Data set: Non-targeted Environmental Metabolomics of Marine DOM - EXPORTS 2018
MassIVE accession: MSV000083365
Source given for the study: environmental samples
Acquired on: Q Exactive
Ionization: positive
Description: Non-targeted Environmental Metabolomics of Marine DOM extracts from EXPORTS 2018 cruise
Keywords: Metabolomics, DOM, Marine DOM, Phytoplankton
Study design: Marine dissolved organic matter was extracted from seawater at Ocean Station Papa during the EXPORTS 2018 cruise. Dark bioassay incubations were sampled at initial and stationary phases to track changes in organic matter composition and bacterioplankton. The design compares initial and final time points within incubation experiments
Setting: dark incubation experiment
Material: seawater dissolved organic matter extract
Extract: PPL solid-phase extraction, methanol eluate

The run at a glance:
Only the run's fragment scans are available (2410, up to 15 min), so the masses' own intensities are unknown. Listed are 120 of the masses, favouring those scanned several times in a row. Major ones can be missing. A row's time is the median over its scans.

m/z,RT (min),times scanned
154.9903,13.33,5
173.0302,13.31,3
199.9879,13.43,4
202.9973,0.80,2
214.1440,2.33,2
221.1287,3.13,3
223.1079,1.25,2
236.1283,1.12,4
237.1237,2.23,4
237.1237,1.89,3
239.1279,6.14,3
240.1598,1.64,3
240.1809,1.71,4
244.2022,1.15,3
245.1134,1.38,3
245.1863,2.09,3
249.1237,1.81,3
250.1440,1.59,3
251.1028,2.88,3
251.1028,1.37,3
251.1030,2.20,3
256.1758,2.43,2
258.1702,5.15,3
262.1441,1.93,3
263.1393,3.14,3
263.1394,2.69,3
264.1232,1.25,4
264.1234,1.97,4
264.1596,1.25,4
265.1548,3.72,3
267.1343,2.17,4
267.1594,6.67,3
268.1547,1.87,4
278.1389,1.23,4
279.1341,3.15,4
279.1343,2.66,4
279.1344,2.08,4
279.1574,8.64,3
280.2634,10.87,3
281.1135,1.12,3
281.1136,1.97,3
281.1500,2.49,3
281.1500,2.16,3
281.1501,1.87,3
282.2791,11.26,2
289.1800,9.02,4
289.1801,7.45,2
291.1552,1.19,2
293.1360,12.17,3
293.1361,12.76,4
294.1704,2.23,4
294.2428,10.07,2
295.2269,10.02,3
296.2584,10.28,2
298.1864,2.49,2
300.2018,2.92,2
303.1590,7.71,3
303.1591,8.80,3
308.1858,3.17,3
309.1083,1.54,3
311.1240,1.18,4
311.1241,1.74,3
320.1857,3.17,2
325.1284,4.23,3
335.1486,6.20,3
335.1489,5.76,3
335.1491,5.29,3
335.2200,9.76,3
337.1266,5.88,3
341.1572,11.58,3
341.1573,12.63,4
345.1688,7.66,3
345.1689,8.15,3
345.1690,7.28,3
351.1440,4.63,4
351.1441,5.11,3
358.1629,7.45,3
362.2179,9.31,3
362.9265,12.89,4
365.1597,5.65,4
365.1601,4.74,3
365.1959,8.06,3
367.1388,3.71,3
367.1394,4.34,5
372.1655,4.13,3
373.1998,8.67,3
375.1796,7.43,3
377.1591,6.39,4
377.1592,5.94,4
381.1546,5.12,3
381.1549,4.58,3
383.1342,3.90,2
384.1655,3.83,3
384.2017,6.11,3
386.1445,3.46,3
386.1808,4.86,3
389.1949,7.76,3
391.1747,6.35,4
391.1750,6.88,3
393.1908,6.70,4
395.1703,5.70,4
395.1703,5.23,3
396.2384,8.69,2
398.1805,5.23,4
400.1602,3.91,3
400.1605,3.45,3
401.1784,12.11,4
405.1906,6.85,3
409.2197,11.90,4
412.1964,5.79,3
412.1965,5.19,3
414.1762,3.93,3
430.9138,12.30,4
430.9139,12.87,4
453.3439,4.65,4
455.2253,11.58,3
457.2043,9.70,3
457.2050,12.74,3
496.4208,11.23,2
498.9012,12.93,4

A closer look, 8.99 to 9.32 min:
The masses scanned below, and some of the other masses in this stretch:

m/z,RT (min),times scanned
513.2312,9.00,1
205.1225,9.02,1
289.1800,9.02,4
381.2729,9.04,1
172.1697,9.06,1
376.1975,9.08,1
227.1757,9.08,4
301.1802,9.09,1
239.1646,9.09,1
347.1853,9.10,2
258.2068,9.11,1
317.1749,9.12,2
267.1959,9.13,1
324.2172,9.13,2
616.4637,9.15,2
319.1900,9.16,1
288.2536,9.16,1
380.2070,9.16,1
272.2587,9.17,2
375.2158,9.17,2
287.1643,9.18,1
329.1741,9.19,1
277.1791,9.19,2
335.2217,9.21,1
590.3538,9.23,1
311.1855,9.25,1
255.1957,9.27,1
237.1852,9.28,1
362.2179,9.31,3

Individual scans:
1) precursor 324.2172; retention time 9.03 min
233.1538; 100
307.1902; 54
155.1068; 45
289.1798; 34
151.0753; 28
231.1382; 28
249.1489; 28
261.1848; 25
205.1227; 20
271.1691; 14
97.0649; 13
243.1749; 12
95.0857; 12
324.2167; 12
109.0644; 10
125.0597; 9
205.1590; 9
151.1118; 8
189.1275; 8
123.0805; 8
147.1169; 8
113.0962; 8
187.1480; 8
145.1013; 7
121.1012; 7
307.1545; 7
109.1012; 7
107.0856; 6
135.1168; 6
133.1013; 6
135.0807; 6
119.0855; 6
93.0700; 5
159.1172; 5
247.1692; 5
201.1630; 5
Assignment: Ion C18H30NO4+, likely [M+NH4]+ of C18H26O4; structure open.
Peak formulas, by exact mass: 93.0700 C7H9+; 95.0857 C7H11+; 97.0649 C6H9O+; 107.0856 C8H11+; 109.0644 C7H9O+; 109.1012 C8H13+; 113.0962 C7H13O+; 119.0855 C9H11+; 125.0597 C7H9O2+; 133.1013 C10H13+; 135.0807 C9H11O+; 135.1168 C10H15+; 145.1013 C11H13+; 147.1169 C11H15+; 151.0753 C9H11O2+; 151.1118 C10H15O+; 155.1068 C9H15O2+; 159.1172 C12H15+; 187.1480 C14H19+; 189.1275 C13H17O+; 201.1630 C15H21+; 205.1227 C13H17O2+; 205.1590 C14H21O+; 231.1382 C15H19O2+; 233.1538 C15H21O2+; 243.1749 C17H23O+; 247.1692 C16H23O2+; 249.1489 C15H21O3+; 261.1848 C17H25O2+; 271.1691 C18H23O2+; 289.1798 C18H25O3+; 307.1902 C18H27O4+; 324.2167 precursor

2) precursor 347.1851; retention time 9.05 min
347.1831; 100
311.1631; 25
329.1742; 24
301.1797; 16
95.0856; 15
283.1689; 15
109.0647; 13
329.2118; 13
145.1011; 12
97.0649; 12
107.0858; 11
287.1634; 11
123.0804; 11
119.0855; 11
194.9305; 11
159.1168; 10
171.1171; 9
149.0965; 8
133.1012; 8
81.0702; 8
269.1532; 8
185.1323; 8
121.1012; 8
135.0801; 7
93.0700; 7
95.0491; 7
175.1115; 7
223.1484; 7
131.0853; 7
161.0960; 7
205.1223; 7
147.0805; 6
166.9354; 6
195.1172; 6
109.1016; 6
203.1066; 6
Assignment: Precursor loses H2O to 329.1742, 2 H2O to 311.1631, CH2O2 to 301.1797, CH2O2 + H2O to 283.1689. Low-mass fragments fit 171.1171 C13H15+, 159.1168 C12H15+, 149.0965 C10H13O+, 145.1011 C11H13+, 135.0801 C9H11O+, 133.1012 C10H13+, 131.0853 C10H11+, 119.0855 C9H11+, 109.1016 C8H13+, 109.0647 C7H9O+, 107.0858 C8H11+, 97.0649 C6H9O+, 95.0856 C7H11+, 95.0491 C6H7O+, 93.0700 C7H9+, 81.0702 C6H9+. Formula: undetermined. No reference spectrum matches.

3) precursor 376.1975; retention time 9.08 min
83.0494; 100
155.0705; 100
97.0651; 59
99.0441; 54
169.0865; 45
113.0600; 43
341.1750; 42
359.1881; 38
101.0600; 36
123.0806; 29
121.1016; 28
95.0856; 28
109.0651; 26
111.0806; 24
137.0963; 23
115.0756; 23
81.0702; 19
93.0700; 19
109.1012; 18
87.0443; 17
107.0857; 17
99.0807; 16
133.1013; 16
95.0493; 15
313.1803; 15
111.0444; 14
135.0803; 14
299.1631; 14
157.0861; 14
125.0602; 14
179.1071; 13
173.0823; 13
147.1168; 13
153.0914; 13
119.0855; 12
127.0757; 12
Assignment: Ion C17H30NO8+, likely [M+NH4]+ of C17H26O8; structure open.
Peak formulas, by exact mass: 81.0702 C6H9+; 83.0494 C5H7O+; 87.0443 C4H7O2+; 93.0700 C7H9+; 95.0493 C6H7O+; 95.0856 C7H11+; 97.0651 C6H9O+; 99.0441 C5H7O2+; 99.0807 C6H11O+; 101.0600 C5H9O2+; 107.0857 C8H11+; 109.0651 C7H9O+; 109.1012 C8H13+; 111.0444 C6H7O2+; 111.0806 C7H11O+; 113.0600 C6H9O2+; 115.0756 C6H11O2+; 119.0855 C9H11+; 125.0602 C7H9O2+; 127.0757 C7H11O2+; 133.1013 C10H13+; 135.0803 C9H11O+; 137.0963 C9H13O+; 147.1168 C11H15+; 153.0914 C9H13O2+; 155.0705 C8H11O3+; 157.0861 C8H13O3+; 169.0865 C9H13O3+; 179.1071 C11H15O2+
Structure candidates for C17H26O8 [M+NH4]+, most likely first: 0.13 CC1CCC(=O)OC(C)CC(=O)OC(C)CC(=O)OC(C)CC(=O)O1 (in silico); 0.87 other

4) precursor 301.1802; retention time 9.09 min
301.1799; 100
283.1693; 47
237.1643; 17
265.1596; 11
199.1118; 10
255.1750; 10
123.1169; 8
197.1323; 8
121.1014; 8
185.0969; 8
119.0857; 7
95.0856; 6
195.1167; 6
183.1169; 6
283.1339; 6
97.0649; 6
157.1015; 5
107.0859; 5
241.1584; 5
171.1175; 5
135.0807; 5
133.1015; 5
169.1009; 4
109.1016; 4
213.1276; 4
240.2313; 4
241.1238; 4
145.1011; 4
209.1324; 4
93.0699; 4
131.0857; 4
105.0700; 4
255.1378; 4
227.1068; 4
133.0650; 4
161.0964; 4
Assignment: Ion formula C19H25O3+; adduct and structure open.
Peak formulas, by exact mass: 93.0699 C7H9+; 95.0856 C7H11+; 97.0649 C6H9O+; 105.0700 C8H9+; 107.0859 C8H11+; 109.1016 C8H13+; 119.0857 C9H11+; 123.1169 C9H15+; 131.0857 C10H11+; 133.0650 C9H9O+; 133.1015 C10H13+; 135.0807 C9H11O+; 145.1011 C11H13+; 157.1015 C12H13+; 161.0964 C11H13O+; 169.1009 C13H13+; 171.1175 C13H15+; 183.1169 C14H15+; 185.0969 C13H13O+; 195.1167 C15H15+; 197.1323 C15H17+; 199.1118 C14H15O+; 209.1324 C16H17+; 213.1276 C15H17O+; 227.1068 C15H15O2+; 237.1643 C18H21+; 241.1584 C17H21O+; 255.1378 C17H19O2+; 255.1750 C18H23O+; 265.1596 C19H21O+; 283.1693 C19H23O2+; 301.1799 precursor

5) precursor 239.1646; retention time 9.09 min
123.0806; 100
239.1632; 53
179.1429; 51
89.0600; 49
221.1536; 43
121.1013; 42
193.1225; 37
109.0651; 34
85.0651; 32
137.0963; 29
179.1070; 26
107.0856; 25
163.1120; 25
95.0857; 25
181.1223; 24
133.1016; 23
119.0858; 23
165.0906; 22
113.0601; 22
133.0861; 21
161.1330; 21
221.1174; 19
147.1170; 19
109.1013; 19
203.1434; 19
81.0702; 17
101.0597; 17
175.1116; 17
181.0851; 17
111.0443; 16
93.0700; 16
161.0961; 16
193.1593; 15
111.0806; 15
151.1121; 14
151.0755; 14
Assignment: Ion C14H23O3+, likely [M+H]+ of C14H22O3; structure open.
Peak formulas, by exact mass: 81.0702 C6H9+; 85.0651 C5H9O+; 93.0700 C7H9+; 95.0857 C7H11+; 101.0597 C5H9O2+; 107.0856 C8H11+; 109.0651 C7H9O+; 109.1013 C8H13+; 111.0443 C6H7O2+; 111.0806 C7H11O+; 113.0601 C6H9O2+; 119.0858 C9H11+; 133.1016 C10H13+; 137.0963 C9H13O+; 147.1170 C11H15+; 151.0755 C9H11O2+; 151.1121 C10H15O+; 161.0961 C11H13O+; 161.1330 C12H17+; 163.1120 C11H15O+; 165.0906 C10H13O2+; 175.1116 C12H15O+; 179.1070 C11H15O2+; 179.1429 C12H19O+; 181.0851 C10H13O3+; 181.1223 C11H17O2+; 193.1225 C12H17O2+; 193.1593 C13H21O+; 203.1434 C14H19O+; 221.1536 C14H21O2+; 239.1632 precursor

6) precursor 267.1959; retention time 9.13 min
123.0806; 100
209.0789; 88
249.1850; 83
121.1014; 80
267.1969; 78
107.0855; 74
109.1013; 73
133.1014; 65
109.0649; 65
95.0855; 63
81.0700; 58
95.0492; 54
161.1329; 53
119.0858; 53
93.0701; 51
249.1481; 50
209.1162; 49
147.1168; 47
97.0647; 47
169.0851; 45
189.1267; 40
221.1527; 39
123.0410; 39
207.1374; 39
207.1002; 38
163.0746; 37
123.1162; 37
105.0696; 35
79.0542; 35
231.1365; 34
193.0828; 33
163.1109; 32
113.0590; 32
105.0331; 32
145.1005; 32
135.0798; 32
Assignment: Ion formula C16H27O3+; adduct and structure open.
Peak formulas, by exact mass: 79.0542 C6H7+; 81.0700 C6H9+; 93.0701 C7H9+; 95.0492 C6H7O+; 95.0855 C7H11+; 97.0647 C6H9O+; 105.0331 C7H5O+; 105.0696 C8H9+; 107.0855 C8H11+; 109.0649 C7H9O+; 109.1013 C8H13+; 113.0590 C6H9O2+; 119.0858 C9H11+; 123.1162 C9H15+; 133.1014 C10H13+; 135.0798 C9H11O+; 145.1005 C11H13+; 147.1168 C11H15+; 161.1329 C12H17+; 163.1109 C11H15O+; 169.0851 C9H13O3+; 189.1267 C13H17O+; 207.1374 C13H19O2+; 249.1850 C16H25O2+; 267.1969 precursor

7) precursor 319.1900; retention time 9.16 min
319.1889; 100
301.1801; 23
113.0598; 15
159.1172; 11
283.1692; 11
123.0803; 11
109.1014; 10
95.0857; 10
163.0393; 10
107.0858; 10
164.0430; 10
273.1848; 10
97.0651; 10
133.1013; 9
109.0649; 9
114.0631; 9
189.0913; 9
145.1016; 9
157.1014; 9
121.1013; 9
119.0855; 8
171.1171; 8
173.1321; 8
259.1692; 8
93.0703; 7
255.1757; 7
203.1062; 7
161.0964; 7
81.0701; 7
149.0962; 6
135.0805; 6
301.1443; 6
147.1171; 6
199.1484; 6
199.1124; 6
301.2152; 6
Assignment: Ion formula C19H27O4+; adduct and structure open.
Peak formulas, by exact mass: 81.0701 C6H9+; 93.0703 C7H9+; 95.0857 C7H11+; 97.0651 C6H9O+; 107.0858 C8H11+; 109.0649 C7H9O+; 109.1014 C8H13+; 113.0598 C6H9O2+; 119.0855 C9H11+; 133.1013 C10H13+; 135.0805 C9H11O+; 145.1016 C11H13+; 147.1171 C11H15+; 149.0962 C10H13O+; 157.1014 C12H13+; 159.1172 C12H15+; 161.0964 C11H13O+; 163.0393 C9H7O3+; 171.1171 C13H15+; 173.1321 C13H17+; 189.0913 C12H13O2+; 199.1124 C14H15O+; 199.1484 C15H19+; 203.1062 C13H15O2+; 259.1692 C17H23O2+; 273.1848 C18H25O2+; 283.1692 C19H23O2+; 301.1801 C19H25O3+; 319.1889 precursor

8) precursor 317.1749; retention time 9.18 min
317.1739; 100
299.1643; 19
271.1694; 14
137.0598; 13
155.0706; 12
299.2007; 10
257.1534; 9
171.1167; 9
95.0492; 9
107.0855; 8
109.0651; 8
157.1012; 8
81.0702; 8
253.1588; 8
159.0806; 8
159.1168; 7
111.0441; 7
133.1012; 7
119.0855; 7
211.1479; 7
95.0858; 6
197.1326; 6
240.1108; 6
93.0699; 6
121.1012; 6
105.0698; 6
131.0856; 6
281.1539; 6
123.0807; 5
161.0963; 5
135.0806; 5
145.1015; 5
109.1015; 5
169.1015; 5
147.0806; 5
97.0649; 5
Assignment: Ion formula C19H25O4+; adduct and structure open.
Peak formulas, by exact mass: 81.0702 C6H9+; 93.0699 C7H9+; 95.0492 C6H7O+; 95.0858 C7H11+; 97.0649 C6H9O+; 105.0698 C8H9+; 107.0855 C8H11+; 109.0651 C7H9O+; 109.1015 C8H13+; 111.0441 C6H7O2+; 119.0855 C9H11+; 131.0856 C10H11+; 133.1012 C10H13+; 135.0806 C9H11O+; 137.0598 C8H9O2+; 145.1015 C11H13+; 147.0806 C10H11O+; 155.0706 C8H11O3+; 157.1012 C12H13+; 159.0806 C11H11O+; 159.1168 C12H15+; 161.0963 C11H13O+; 169.1015 C13H13+; 171.1167 C13H15+; 197.1326 C15H17+; 211.1479 C16H19+; 253.1588 C18H21O+; 257.1534 C17H21O2+; 271.1694 C18H23O2+; 281.1539 C19H21O2+; 299.1643 C19H23O3+; 317.1739 precursor

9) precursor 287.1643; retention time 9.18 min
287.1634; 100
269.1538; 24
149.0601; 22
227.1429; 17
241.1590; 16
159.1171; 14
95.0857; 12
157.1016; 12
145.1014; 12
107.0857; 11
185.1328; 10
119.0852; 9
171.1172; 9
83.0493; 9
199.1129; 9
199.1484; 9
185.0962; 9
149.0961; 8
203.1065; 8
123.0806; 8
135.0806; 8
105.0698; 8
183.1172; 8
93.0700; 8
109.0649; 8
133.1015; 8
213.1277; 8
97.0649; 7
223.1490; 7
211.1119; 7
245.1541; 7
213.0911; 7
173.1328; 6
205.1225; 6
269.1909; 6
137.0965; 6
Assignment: Ion formula C18H23O3+; adduct and structure open.
Peak formulas, by exact mass: 83.0493 C5H7O+; 93.0700 C7H9+; 95.0857 C7H11+; 97.0649 C6H9O+; 105.0698 C8H9+; 107.0857 C8H11+; 109.0649 C7H9O+; 119.0852 C9H11+; 133.1015 C10H13+; 135.0806 C9H11O+; 137.0965 C9H13O+; 145.1014 C11H13+; 149.0601 C9H9O2+; 149.0961 C10H13O+; 157.1016 C12H13+; 159.1171 C12H15+; 171.1172 C13H15+; 173.1328 C13H17+; 183.1172 C14H15+; 185.0962 C13H13O+; 185.1328 C14H17+; 199.1129 C14H15O+; 199.1484 C15H19+; 203.1065 C13H15O2+; 205.1225 C13H17O2+; 211.1119 C15H15O+; 213.0911 C14H13O2+; 213.1277 C15H17O+; 223.1490 C17H19+; 227.1429 C16H19O+; 241.1590 C17H21O+; 245.1541 C16H21O2+; 269.1538 C18H21O2+; 287.1634 precursor

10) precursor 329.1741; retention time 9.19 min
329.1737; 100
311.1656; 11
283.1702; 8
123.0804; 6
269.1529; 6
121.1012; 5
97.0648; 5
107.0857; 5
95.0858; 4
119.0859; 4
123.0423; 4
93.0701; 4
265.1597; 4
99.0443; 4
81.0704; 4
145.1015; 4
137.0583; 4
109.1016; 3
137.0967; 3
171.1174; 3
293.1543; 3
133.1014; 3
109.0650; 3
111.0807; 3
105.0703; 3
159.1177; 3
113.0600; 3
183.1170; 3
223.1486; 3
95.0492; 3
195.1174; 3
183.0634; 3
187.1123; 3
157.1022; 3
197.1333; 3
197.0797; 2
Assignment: Tentative composition C20H25O4+.
Peak formulas, by exact mass: 81.0704 C6H9+; 93.0701 C7H9+; 95.0492 C6H7O+; 95.0858 C7H11+; 97.0648 C6H9O+; 99.0443 C5H7O2+; 105.0703 C8H9+; 107.0857 C8H11+; 109.0650 C7H9O+; 109.1016 C8H13+; 111.0807 C7H11O+; 113.0600 C6H9O2+; 119.0859 C9H11+; 133.1014 C10H13+; 137.0967 C9H13O+; 145.1015 C11H13+; 157.1022 C12H13+; 159.1177 C12H15+; 171.1174 C13H15+; 183.1170 C14H15+; 187.1123 C13H15O+; 195.1174 C15H15+; 197.1333 C15H17+; 223.1486 C17H19+; 265.1597 C19H21O+; 269.1529 C18H21O2+; 283.1702 C19H23O2+; 293.1543 C20H21O2+; 329.1737 precursor

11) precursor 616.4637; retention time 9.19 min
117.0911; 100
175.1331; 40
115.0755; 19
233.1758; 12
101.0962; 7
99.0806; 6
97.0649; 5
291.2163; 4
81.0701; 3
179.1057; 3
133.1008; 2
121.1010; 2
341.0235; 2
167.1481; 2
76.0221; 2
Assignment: [M+NH4]+ of C30H62O11: PPG (10), CC(O)COC(C)COC(C)COC(C)COC(C)COC(C)COC(C)COC(C)COC(C)COC(C)CO, or an isomer much like it. Likely class: Organooxygen compounds.
Peak formulas, by exact mass: 97.0649 C6H9O+; 99.0806 C6H11O+; 101.0962 C6H13O+; 115.0755 C6H11O2+; 117.0911 C6H13O2+; 175.1331 C9H19O3+; 233.1758 C12H25O4+; 291.2163 C15H31O5+
Structure candidates for C30H62O11 [M+NH4]+, most likely first: 0.48 PPG (10), CC(O)COC(C)COC(C)COC(C)COC(C)COC(C)COC(C)COC(C)COC(C)COC(C)CO; 0.10 CC(O)COC(C)COC(C)COC(C)COC(C)COCC(C)OCC(C)OCC(C)OCC(C)OCC(C)O; 0.42 other

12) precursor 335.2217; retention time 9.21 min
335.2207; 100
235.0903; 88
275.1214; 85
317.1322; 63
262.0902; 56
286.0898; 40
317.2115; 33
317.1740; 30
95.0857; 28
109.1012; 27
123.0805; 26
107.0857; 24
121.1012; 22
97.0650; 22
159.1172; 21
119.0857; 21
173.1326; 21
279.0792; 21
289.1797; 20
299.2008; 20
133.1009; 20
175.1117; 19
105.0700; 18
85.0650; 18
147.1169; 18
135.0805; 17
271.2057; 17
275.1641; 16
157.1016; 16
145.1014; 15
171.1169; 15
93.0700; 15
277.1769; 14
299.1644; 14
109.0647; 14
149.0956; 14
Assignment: Ion C20H31O4+, likely [M+H]+ of C20H30O4; structure open.
Peak formulas, by exact mass: 85.0650 C5H9O+; 93.0700 C7H9+; 95.0857 C7H11+; 97.0650 C6H9O+; 105.0700 C8H9+; 107.0857 C8H11+; 109.0647 C7H9O+; 109.1012 C8H13+; 119.0857 C9H11+; 133.1009 C10H13+; 135.0805 C9H11O+; 145.1014 C11H13+; 147.1169 C11H15+; 149.0956 C10H13O+; 157.1016 C12H13+; 159.1172 C12H15+; 171.1169 C13H15+; 173.1326 C13H17+; 175.1117 C12H15O+; 271.2057 C19H27O+; 275.1641 C17H23O3+; 289.1797 C18H25O3+; 299.2008 C20H27O2+; 317.2115 C20H29O3+; 335.2207 precursor

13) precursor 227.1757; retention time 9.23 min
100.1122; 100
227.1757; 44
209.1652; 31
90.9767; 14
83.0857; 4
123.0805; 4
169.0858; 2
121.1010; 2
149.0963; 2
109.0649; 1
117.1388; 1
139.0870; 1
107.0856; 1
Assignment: Ion formula C12H23N2O2+; adduct and structure open.
Peak formulas, by exact mass: 83.0857 C6H11+; 100.1122 C6H14N+; 209.1652 C12H21N2O+; 227.1757 precursor

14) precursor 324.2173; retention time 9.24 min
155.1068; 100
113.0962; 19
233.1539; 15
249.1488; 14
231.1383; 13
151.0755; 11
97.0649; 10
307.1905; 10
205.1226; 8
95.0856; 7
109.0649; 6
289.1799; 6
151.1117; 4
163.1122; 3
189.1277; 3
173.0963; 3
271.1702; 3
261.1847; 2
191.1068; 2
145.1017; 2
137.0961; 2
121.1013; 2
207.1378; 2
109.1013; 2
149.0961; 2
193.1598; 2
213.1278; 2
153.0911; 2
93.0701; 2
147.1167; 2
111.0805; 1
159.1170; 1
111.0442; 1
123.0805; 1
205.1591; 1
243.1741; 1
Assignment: Ion formula C18H30NO4+; adduct and structure open.
Peak formulas, by exact mass: 95.0856 C7H11+; 97.0649 C6H9O+; 109.0649 C7H9O+; 113.0962 C7H13O+; 151.0755 C9H11O2+; 155.1068 C9H15O2+; 205.1226 C13H17O2+; 231.1383 C15H19O2+; 233.1539 C15H21O2+; 249.1488 C15H21O3+; 289.1799 C18H25O3+; 307.1905 C18H27O4+

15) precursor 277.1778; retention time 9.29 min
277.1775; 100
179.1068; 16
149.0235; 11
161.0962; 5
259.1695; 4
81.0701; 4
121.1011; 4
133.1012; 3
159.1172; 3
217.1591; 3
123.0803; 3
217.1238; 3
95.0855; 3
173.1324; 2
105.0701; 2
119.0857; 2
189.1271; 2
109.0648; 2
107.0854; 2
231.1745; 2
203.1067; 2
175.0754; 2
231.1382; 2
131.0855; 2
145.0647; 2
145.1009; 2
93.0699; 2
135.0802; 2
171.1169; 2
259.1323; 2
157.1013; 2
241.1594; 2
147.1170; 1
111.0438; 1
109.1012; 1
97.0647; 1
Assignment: Ion formula C15H26NaO3+; adduct and structure open. Another ion of the same compound would help confirm this.
Peak formulas, by exact mass: 81.0701 C6H9+; 93.0699 C7H9+; 95.0855 C7H11+; 97.0647 C6H9O+; 105.0701 C8H9+; 107.0854 C8H11+; 109.0648 C7H9O+; 109.1012 C8H13+; 111.0438 C6H7O2+; 119.0857 C9H11+; 131.0855 C10H11+; 133.1012 C10H13+; 135.0802 C9H11O+; 145.1009 C11H13+; 147.1170 C11H15+; 157.1013 C12H13+; 159.1172 C12H15+; 171.1169 C13H15+; 173.1324 C13H17+; 179.1068 C11H15O2+; 189.1271 C13H17O+; 217.1591 C15H21O+; 277.1775 precursor

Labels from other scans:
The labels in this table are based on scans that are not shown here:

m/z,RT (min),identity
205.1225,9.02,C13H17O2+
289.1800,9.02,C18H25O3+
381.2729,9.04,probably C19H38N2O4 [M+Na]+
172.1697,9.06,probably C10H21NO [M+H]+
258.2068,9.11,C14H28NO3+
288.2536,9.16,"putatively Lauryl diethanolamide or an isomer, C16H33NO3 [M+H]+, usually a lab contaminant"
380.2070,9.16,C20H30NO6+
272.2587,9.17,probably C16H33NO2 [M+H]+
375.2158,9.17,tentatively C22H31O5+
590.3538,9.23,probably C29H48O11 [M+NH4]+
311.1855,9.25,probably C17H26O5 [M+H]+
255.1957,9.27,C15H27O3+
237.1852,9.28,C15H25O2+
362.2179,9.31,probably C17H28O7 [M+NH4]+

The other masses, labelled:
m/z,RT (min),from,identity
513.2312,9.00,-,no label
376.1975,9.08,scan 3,probably C17H26O8 [M+NH4]+
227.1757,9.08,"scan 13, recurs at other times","C12H23N2O2+ (perhaps background, or a peak's tail)"
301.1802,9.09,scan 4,C19H25O3+
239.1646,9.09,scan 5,probably C14H22O3 [M+H]+
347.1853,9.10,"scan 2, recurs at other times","no label (perhaps background, or a peak's tail)"
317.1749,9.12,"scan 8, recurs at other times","C19H25O4+ (perhaps background, or a peak's tail)"
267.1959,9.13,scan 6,C16H27O3+
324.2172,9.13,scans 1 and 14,probably C18H26O4 [M+NH4]+
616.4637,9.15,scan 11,"PPG (10) or an isomer, C30H62O11 [M+NH4]+, usually a lab contaminant"
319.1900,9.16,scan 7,C19H27O4+
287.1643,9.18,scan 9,C18H23O3+
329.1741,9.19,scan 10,tentatively C20H25O4+
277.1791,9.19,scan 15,probably C15H26NaO3+
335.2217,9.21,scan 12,probably C20H30O4 [M+H]+